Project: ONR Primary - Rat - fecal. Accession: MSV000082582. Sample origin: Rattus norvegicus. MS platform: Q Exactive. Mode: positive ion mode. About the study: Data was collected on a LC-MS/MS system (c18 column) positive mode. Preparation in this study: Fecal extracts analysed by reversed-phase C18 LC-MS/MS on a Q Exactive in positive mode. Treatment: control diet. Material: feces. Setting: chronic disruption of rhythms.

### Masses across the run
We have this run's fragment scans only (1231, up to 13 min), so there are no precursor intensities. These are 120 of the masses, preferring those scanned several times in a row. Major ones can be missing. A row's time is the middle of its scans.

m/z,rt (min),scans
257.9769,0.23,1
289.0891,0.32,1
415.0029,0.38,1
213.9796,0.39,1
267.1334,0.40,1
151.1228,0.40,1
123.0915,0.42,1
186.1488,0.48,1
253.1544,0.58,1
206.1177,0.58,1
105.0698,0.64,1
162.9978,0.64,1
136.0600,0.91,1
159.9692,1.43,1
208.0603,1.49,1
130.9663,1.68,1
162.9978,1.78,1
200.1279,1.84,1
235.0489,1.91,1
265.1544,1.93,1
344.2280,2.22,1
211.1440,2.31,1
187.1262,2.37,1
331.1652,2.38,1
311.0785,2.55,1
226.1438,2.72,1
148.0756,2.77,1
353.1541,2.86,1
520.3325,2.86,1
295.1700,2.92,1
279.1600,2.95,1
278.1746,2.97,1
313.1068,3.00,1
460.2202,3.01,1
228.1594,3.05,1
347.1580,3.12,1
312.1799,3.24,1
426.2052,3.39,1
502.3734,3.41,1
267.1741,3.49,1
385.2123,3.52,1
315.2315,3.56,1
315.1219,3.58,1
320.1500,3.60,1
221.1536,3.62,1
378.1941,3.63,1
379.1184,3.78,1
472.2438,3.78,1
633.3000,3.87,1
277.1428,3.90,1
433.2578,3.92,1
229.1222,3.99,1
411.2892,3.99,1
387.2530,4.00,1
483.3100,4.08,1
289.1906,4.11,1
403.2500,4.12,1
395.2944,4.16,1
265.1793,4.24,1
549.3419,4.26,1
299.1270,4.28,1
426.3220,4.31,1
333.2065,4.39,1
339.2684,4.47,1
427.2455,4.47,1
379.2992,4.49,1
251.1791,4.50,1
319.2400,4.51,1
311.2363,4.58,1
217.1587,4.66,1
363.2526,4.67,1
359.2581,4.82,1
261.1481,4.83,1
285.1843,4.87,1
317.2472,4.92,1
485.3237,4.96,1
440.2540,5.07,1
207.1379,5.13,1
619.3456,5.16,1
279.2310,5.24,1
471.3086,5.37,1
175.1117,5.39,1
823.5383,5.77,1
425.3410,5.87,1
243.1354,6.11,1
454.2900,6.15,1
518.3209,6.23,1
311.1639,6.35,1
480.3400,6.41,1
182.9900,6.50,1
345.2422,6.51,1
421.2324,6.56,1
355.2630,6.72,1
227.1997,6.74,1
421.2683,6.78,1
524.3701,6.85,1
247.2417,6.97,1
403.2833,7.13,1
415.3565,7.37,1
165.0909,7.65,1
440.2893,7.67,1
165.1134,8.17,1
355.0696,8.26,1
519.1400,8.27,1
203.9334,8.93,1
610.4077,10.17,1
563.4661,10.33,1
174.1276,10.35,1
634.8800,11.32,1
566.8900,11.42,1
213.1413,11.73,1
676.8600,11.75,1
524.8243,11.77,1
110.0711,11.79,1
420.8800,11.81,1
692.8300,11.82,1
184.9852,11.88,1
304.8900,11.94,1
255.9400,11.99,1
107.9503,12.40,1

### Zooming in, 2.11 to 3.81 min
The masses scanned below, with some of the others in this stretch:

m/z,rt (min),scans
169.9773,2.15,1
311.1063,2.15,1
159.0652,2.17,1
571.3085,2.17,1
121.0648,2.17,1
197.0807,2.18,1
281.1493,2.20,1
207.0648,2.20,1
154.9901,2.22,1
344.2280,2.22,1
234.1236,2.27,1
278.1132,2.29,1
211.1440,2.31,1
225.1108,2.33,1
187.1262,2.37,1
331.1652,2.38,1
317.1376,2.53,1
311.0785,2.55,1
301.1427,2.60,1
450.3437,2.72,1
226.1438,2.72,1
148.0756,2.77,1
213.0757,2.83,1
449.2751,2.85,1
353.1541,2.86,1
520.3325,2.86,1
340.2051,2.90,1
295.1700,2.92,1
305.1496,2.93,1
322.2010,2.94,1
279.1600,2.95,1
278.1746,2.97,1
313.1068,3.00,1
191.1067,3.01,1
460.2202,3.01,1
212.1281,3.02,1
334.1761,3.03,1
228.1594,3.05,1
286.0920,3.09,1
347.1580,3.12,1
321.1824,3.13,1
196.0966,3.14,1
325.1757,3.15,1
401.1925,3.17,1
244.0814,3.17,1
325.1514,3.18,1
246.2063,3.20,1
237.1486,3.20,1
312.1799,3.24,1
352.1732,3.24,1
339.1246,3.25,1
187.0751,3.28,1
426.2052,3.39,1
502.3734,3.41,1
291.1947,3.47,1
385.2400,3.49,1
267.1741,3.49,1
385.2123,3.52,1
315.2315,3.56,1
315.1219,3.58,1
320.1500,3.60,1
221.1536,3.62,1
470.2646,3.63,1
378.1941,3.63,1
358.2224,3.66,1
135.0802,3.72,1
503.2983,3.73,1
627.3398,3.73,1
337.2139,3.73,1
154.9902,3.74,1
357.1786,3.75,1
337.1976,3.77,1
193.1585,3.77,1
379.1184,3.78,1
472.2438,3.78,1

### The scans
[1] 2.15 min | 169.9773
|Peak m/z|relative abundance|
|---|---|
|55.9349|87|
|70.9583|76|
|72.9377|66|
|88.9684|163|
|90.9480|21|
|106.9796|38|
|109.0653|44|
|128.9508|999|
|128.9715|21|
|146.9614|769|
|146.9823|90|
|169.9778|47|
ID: Reads as inorganic or metal-containing ion. Confidence 0.80.

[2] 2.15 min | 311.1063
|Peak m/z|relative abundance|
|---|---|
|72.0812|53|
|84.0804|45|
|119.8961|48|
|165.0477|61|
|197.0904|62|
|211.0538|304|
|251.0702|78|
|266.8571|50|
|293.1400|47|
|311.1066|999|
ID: Precursor loses C6H10O4 to 165.0477. Small ions: 84.0804 C5H10N+, 72.0812 C4H10N+.

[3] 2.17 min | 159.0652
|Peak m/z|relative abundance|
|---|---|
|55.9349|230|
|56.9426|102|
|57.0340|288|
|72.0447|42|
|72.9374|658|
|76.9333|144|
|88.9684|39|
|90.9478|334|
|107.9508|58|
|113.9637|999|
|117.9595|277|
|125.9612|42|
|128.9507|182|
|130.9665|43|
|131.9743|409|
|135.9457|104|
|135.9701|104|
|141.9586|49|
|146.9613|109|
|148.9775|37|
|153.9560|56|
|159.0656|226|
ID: Ion formula probably C7H11O4+. This spectrum alone may not be enough to confirm it. Some main peaks are unassigned, so the spectrum may be mixed.

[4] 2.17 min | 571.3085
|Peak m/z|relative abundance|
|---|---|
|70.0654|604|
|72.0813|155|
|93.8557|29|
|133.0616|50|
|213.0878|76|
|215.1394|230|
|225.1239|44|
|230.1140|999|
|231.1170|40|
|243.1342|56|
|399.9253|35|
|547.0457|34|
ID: Small ions: 72.0813 C4H10N+, 70.0654 C4H8N+. Possible markers: 70.0654 (proline immonium).

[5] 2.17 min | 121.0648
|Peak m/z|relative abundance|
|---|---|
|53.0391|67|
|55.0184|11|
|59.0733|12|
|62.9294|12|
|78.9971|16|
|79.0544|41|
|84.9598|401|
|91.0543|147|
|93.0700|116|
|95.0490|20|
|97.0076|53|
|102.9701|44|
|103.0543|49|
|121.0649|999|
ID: Ion formula C8H9O+; adduct and structure open.

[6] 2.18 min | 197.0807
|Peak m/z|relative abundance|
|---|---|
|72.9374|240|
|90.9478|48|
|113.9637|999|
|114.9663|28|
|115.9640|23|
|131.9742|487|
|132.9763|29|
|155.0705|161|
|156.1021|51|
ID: Reads as inorganic or metal-containing ion. Confidence 0.80.

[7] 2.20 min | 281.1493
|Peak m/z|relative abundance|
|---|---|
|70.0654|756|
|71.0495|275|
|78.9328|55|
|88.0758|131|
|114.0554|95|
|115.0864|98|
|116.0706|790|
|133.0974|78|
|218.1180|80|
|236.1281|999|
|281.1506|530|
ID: Ion formula probably C14H21N2O4+. Confidence 0.79.
Chance of each structure for C14H20N2O4 [M+H]+:
NCCCC(NC(Cc1ccccc1)C(=O)O)C(=O)O, p=17%
2-amino-5-[[2-(4-methoxyphenyl)acetyl]amino]pentanoic acid, COc1ccc(CC(=O)NCCCC(N)C(=O)O)cc1, p=7%
NCCCC(NC(=O)CCc1ccc(O)cc1)C(=O)O (in silico), p=3%
none of these, p=73%
Peaks:
70.0654 C4H8N+
71.0495 C4H7O+
88.0758 C4H10NO+
114.0554 C5H8NO2+
115.0864 C5H11N2O+
116.0706 C5H10NO2+
133.0974 C5H13N2O2+
218.1180 C13H16NO2+ (loss of CH5NO2)
236.1281 C13H18NO3+ (loss of CH3NO)
281.1506 C14H21N2O4+ precursor

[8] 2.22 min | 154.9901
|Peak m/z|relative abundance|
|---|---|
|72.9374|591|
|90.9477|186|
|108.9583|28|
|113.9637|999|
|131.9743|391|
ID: Reads as inorganic or metal-containing ion. Confidence 0.80.

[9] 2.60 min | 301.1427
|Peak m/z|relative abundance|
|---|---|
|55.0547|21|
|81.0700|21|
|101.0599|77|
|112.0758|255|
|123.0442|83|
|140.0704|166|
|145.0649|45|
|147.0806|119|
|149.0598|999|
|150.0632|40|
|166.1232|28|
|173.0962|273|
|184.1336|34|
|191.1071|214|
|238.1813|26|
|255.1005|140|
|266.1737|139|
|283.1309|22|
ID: Ion formula C18H21O4+; adduct and structure open. Confidence 0.99.
Peaks:
101.0599 C5H9O2+
123.0442 C7H7O2+
145.0649 C10H9O+
147.0806 C10H11O+
149.0598 C9H9O2+
173.0962 C12H13O+
191.1071 C12H15O2+
255.1005 C16H15O3+ (loss of C2H6O)

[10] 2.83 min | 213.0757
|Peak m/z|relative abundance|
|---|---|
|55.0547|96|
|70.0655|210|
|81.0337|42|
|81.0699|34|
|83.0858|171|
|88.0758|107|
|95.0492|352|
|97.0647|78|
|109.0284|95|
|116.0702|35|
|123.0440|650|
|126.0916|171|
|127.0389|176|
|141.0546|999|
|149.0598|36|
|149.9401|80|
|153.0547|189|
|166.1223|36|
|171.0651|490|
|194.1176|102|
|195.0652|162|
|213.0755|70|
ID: Level 4: C10H12O5 | [M+H]+.
Peaks:
55.0547 C4H7+
81.0337 C5H5O+
83.0858 C6H11+
95.0492 C6H7O+
97.0647 C6H9O+
109.0284 C6H5O2+
123.0440 C7H7O2+ (loss of C3H6O3)
127.0389 C6H7O3+ (loss of C4H6O2)
141.0546 C7H9O3+ (loss of C3H4O2)
153.0547 C8H9O3+ (loss of C2H4O2)
171.0651 C8H11O4+ (loss of C2H2O)
195.0652 C10H11O4+ (loss of H2O)
213.0755 C10H13O5+ precursor

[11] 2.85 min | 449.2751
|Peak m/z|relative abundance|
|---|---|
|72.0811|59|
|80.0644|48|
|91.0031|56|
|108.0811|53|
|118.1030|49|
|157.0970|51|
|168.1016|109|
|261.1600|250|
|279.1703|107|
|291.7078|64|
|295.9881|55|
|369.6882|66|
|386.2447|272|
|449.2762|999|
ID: Small ions: 157.0970 C7H13N2O2+, 108.0811 C7H10N+, 72.0811 C4H10N+. Ranked ion formulas (unconfirmed): C23H37N4O5+ 0.21.

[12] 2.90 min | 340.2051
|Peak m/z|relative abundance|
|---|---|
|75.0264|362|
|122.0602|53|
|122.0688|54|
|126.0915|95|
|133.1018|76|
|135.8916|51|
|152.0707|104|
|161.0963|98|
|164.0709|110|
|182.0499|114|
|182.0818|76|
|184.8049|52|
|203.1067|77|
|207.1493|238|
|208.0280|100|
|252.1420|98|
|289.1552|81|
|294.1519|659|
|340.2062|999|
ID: Ranked ion formulas (unconfirmed): C17H30N3O2S+ 0.66. If right, neutral C17H29N3O2S, [M+H]+. If C17H30N3O2S+: assigned ions: 294.1519 C16H24NO2S+, 252.1420 C14H22NOS+, 207.1493 C12H19N2O+, 203.1067 C13H15O2+, 164.0709 C9H10NO2+, 161.0963 C11H13O+, 152.0707 C8H10NO2+, 133.1018 C10H13+, 126.0915 C7H12NO+, 122.0602 C7H8NO+, 75.0264 C3H7S+.

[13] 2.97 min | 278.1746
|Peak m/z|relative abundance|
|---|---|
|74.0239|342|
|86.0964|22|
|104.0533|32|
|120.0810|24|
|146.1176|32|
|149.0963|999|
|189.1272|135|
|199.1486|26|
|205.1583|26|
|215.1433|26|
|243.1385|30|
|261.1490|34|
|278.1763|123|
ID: Ion formula C16H24NO3+; adduct and structure open. Confidence 0.99.
Peaks:
74.0239 C2H4NO2+
149.0963 C10H13O+
189.1272 C13H17O+ (loss of C3H7NO2)
278.1763 C16H24NO3+ precursor

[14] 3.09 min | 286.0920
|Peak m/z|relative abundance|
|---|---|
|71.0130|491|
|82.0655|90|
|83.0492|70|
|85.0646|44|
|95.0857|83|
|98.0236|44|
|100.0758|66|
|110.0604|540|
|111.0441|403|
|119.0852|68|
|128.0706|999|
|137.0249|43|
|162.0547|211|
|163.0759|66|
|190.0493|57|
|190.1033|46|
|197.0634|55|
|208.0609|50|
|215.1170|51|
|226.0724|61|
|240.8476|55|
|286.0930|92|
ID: Ion formula C12H16NO7+; adduct and structure open. Confidence 1.00.
Peaks:
71.0130 C3H3O2+
82.0655 C5H8N+
83.0492 C5H7O+
85.0646 C5H9O+
95.0857 C7H11+
98.0236 C4H4NO2+
100.0758 C5H10NO+
110.0604 C6H8NO+
111.0441 C6H7O2+
119.0852 C9H11+
128.0706 C6H10NO2+
162.0547 C9H8NO2+
163.0759 C10H11O2+
190.0493 C10H8NO3+
208.0609 C10H10NO4+ (loss of C2H6O3)
286.0930 C12H16NO7+ precursor

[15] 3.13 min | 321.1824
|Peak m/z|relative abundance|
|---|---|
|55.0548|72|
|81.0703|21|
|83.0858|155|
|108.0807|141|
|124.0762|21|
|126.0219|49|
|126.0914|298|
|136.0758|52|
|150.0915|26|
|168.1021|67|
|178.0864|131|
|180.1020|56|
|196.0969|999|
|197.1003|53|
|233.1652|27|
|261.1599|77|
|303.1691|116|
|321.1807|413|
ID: Ion formula probably C17H25N2O4+. Confidence 0.81.
Peaks:
55.0548 C4H7+
83.0858 C6H11+
108.0807 C7H10N+
126.0914 C7H12NO+
136.0758 C8H10NO+
168.1021 C9H14NO2+
178.0864 C10H12NO2+
180.1020 C10H14NO2+
196.0969 C10H14NO3+
261.1599 C15H21N2O2+ (loss of C2H4O2)
303.1691 C17H23N2O3+ (loss of H2O)
321.1807 C17H25N2O4+ precursor

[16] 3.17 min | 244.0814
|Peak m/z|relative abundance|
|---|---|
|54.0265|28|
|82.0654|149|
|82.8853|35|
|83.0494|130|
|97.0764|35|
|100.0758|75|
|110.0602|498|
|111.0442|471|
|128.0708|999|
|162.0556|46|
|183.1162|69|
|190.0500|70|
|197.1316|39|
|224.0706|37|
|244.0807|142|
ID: Ion formula C10H14NO6+; adduct and structure open. Confidence 0.99.
Peaks:
82.0654 C5H8N+
83.0494 C5H7O+
100.0758 C5H10NO+
110.0602 C6H8NO+
111.0442 C6H7O2+
128.0708 C6H10NO2+
162.0556 C9H8NO2+
190.0500 C10H8NO3+ (loss of 3 H2O)
244.0807 C10H14NO6+ precursor

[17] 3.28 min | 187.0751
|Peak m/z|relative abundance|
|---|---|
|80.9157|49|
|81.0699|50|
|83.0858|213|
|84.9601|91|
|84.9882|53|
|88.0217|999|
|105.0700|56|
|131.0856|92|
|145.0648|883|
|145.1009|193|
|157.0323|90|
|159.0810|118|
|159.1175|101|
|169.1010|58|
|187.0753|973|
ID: Ion formula C12H11O2+; adduct and structure open.

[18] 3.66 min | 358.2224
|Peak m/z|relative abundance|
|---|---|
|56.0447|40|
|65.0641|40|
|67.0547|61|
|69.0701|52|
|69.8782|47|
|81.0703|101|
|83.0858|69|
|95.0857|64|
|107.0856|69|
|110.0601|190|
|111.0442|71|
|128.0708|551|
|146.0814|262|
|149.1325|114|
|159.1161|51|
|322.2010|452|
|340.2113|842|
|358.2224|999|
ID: Ion formula probably C18H32NO6+. This ion alone may not settle the call. Confidence 0.75.
Peaks:
67.0547 C5H7+
69.0701 C5H9+
81.0703 C6H9+
83.0858 C6H11+
95.0857 C7H11+
107.0856 C8H11+
110.0601 C6H8NO+
111.0442 C6H7O2+
128.0708 C6H10NO2+
146.0814 C6H12NO3+
149.1325 C11H17+
159.1161 C12H15+
322.2010 C18H28NO4+ (loss of 2 H2O)
340.2113 C18H30NO5+ (loss of H2O)
358.2224 C18H32NO6+ precursor

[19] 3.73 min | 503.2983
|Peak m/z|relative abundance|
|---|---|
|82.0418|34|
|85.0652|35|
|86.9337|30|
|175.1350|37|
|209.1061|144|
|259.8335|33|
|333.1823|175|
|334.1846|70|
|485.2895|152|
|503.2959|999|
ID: Ion formula probably C27H44NaO7+. A better scan would help confirm this.

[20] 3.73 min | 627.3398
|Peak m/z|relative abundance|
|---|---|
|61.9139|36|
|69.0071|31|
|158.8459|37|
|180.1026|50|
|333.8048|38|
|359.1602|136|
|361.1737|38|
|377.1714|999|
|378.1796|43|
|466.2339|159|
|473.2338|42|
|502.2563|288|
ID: Ion formula probably C33H47N4O8+. Confidence 0.63.
Peaks:
180.1026 C10H14NO2+
359.1602 C19H23N2O5+
377.1714 C19H25N2O6+
378.1796 C22H24N3O3+
466.2339 C26H32N3O5+
473.2338 C30H33O5+

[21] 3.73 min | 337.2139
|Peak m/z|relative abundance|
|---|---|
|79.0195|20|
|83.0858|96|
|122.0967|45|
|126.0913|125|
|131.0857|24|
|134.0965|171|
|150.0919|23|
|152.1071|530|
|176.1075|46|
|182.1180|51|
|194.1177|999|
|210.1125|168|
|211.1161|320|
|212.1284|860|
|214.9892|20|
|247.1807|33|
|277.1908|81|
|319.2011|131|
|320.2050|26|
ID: Ion formula C21H30NaO2+; adduct and structure open. This ion alone may not settle the call. Some main peaks are unassigned, so the spectrum may be mixed.

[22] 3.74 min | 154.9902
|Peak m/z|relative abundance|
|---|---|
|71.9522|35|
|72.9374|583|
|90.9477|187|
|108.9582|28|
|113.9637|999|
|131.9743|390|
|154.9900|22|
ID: Reads as inorganic or metal-containing ion. Confidence 0.80.

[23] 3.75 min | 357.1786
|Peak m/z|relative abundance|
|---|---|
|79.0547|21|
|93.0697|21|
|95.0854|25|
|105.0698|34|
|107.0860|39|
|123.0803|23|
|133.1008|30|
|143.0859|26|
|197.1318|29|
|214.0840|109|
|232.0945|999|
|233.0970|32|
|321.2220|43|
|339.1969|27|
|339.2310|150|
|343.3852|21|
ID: Ranked ion formulas (unconfirmed): C13H30N2O7P+ 0.10.

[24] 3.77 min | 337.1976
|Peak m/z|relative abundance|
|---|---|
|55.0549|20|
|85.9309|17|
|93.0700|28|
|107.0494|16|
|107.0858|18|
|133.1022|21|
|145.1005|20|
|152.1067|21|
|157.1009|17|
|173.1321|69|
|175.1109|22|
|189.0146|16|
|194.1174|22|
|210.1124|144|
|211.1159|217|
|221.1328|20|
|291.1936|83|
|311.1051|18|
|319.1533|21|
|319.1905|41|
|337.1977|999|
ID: Precursor loses CH2O2 to 291.1936. Small ions: 173.1321 C13H17+, 157.1009 C12H13+, 145.1005 C11H13+, 107.0858 C8H11+, 107.0494 C7H7O+, 93.0700 C7H9+, 55.0549 C4H7+.

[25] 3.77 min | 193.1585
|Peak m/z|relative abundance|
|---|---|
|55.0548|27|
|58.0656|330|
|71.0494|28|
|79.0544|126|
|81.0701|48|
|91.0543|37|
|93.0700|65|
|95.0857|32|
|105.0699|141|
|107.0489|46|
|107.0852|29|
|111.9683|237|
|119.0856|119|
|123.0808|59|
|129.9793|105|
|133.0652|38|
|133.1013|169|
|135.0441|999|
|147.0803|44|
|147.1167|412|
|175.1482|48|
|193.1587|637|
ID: Ion formula C13H21O+; adduct and structure open.

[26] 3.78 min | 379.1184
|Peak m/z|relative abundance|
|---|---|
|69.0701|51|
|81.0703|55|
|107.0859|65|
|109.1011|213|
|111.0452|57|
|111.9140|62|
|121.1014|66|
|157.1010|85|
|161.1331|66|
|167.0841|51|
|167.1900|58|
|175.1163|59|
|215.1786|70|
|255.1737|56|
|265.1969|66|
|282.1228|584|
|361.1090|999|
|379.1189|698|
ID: Precursor loses H2O to 361.1090. Small ions: 161.1331 C12H17+, 157.1010 C12H13+, 121.1014 C9H13+, 109.1011 C8H13+, 107.0859 C8H11+, 81.0703 C6H9+, 69.0701 C5H9+. Ranked ion formulas (unconfirmed): C17H24NaO6S+ 0.24.

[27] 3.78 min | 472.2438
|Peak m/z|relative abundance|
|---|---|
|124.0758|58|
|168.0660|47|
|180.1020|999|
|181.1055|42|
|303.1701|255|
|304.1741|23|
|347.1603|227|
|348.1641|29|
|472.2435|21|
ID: Ion formula probably C25H34N3O6+. A better scan would help confirm this. Confidence 0.88.
Peaks:
124.0758 C7H10NO+
168.0660 C8H10NO3+
180.1020 C10H14NO2+
303.1701 C17H23N2O3+
347.1603 C18H23N2O5+
472.2435 C25H34N3O6+ precursor

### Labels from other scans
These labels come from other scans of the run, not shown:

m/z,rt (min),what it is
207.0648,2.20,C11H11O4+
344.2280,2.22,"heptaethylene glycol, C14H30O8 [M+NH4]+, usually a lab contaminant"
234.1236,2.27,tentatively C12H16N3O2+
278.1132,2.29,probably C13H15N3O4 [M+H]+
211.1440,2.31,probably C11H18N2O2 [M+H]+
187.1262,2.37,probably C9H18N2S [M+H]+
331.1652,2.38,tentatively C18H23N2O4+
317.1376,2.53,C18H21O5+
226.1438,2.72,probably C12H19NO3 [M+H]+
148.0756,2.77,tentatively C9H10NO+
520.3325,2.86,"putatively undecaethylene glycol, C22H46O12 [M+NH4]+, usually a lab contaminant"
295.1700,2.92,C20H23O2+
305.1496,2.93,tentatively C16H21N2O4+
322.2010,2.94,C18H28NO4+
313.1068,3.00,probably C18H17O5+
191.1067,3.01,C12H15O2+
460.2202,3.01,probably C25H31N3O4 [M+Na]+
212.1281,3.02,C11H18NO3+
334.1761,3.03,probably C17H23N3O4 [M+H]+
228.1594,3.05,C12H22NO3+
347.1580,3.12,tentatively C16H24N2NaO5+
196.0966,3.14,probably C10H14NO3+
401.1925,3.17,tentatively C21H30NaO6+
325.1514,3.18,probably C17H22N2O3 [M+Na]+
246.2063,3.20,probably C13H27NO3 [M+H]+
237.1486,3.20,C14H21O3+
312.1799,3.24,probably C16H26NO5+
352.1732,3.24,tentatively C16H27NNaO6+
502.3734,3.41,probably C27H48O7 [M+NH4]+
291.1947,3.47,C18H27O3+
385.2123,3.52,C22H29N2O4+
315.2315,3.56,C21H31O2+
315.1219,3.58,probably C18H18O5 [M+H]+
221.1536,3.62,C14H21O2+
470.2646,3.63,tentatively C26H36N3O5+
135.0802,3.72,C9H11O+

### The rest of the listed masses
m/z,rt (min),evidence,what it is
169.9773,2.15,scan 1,probably an inorganic or metal-containing ion
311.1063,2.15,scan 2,unknown
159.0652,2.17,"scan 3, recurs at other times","tentatively C7H11O4+ (the spectrum may be mixed) (perhaps background, or a peak's tail)"
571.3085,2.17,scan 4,unknown
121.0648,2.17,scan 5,probably C8H9O+
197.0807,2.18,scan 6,probably an inorganic or metal-containing ion
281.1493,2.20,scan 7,tentatively C14H21N2O4+
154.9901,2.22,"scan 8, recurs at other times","probably an inorganic or metal-containing ion (perhaps background, or a peak's tail)"
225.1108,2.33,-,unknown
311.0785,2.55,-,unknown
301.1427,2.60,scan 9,C18H21O4+
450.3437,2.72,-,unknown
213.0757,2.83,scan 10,probably C10H12O5 [M+H]+
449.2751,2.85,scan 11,unknown
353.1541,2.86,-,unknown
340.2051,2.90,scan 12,unknown
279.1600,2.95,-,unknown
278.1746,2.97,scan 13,C16H24NO3+
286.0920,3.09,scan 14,C12H16NO7+
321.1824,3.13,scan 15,tentatively C17H25N2O4+
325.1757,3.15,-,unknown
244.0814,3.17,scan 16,C10H14NO6+
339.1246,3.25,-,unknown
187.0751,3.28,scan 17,probably C12H11O2+
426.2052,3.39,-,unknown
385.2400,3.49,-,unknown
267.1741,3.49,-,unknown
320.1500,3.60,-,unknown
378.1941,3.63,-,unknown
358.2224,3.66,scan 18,tentatively C18H32NO6+
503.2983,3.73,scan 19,tentatively C27H44NaO7+
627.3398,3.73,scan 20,tentatively C33H47N4O8+
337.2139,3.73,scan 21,probably C21H30NaO2+ (the spectrum may be mixed)
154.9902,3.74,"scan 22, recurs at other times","probably an inorganic or metal-containing ion (perhaps background, or a peak's tail)"
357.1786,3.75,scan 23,unknown
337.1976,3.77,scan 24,unknown
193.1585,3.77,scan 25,probably C13H21O+
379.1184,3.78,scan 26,unknown
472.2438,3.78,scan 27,tentatively C25H34N3O6+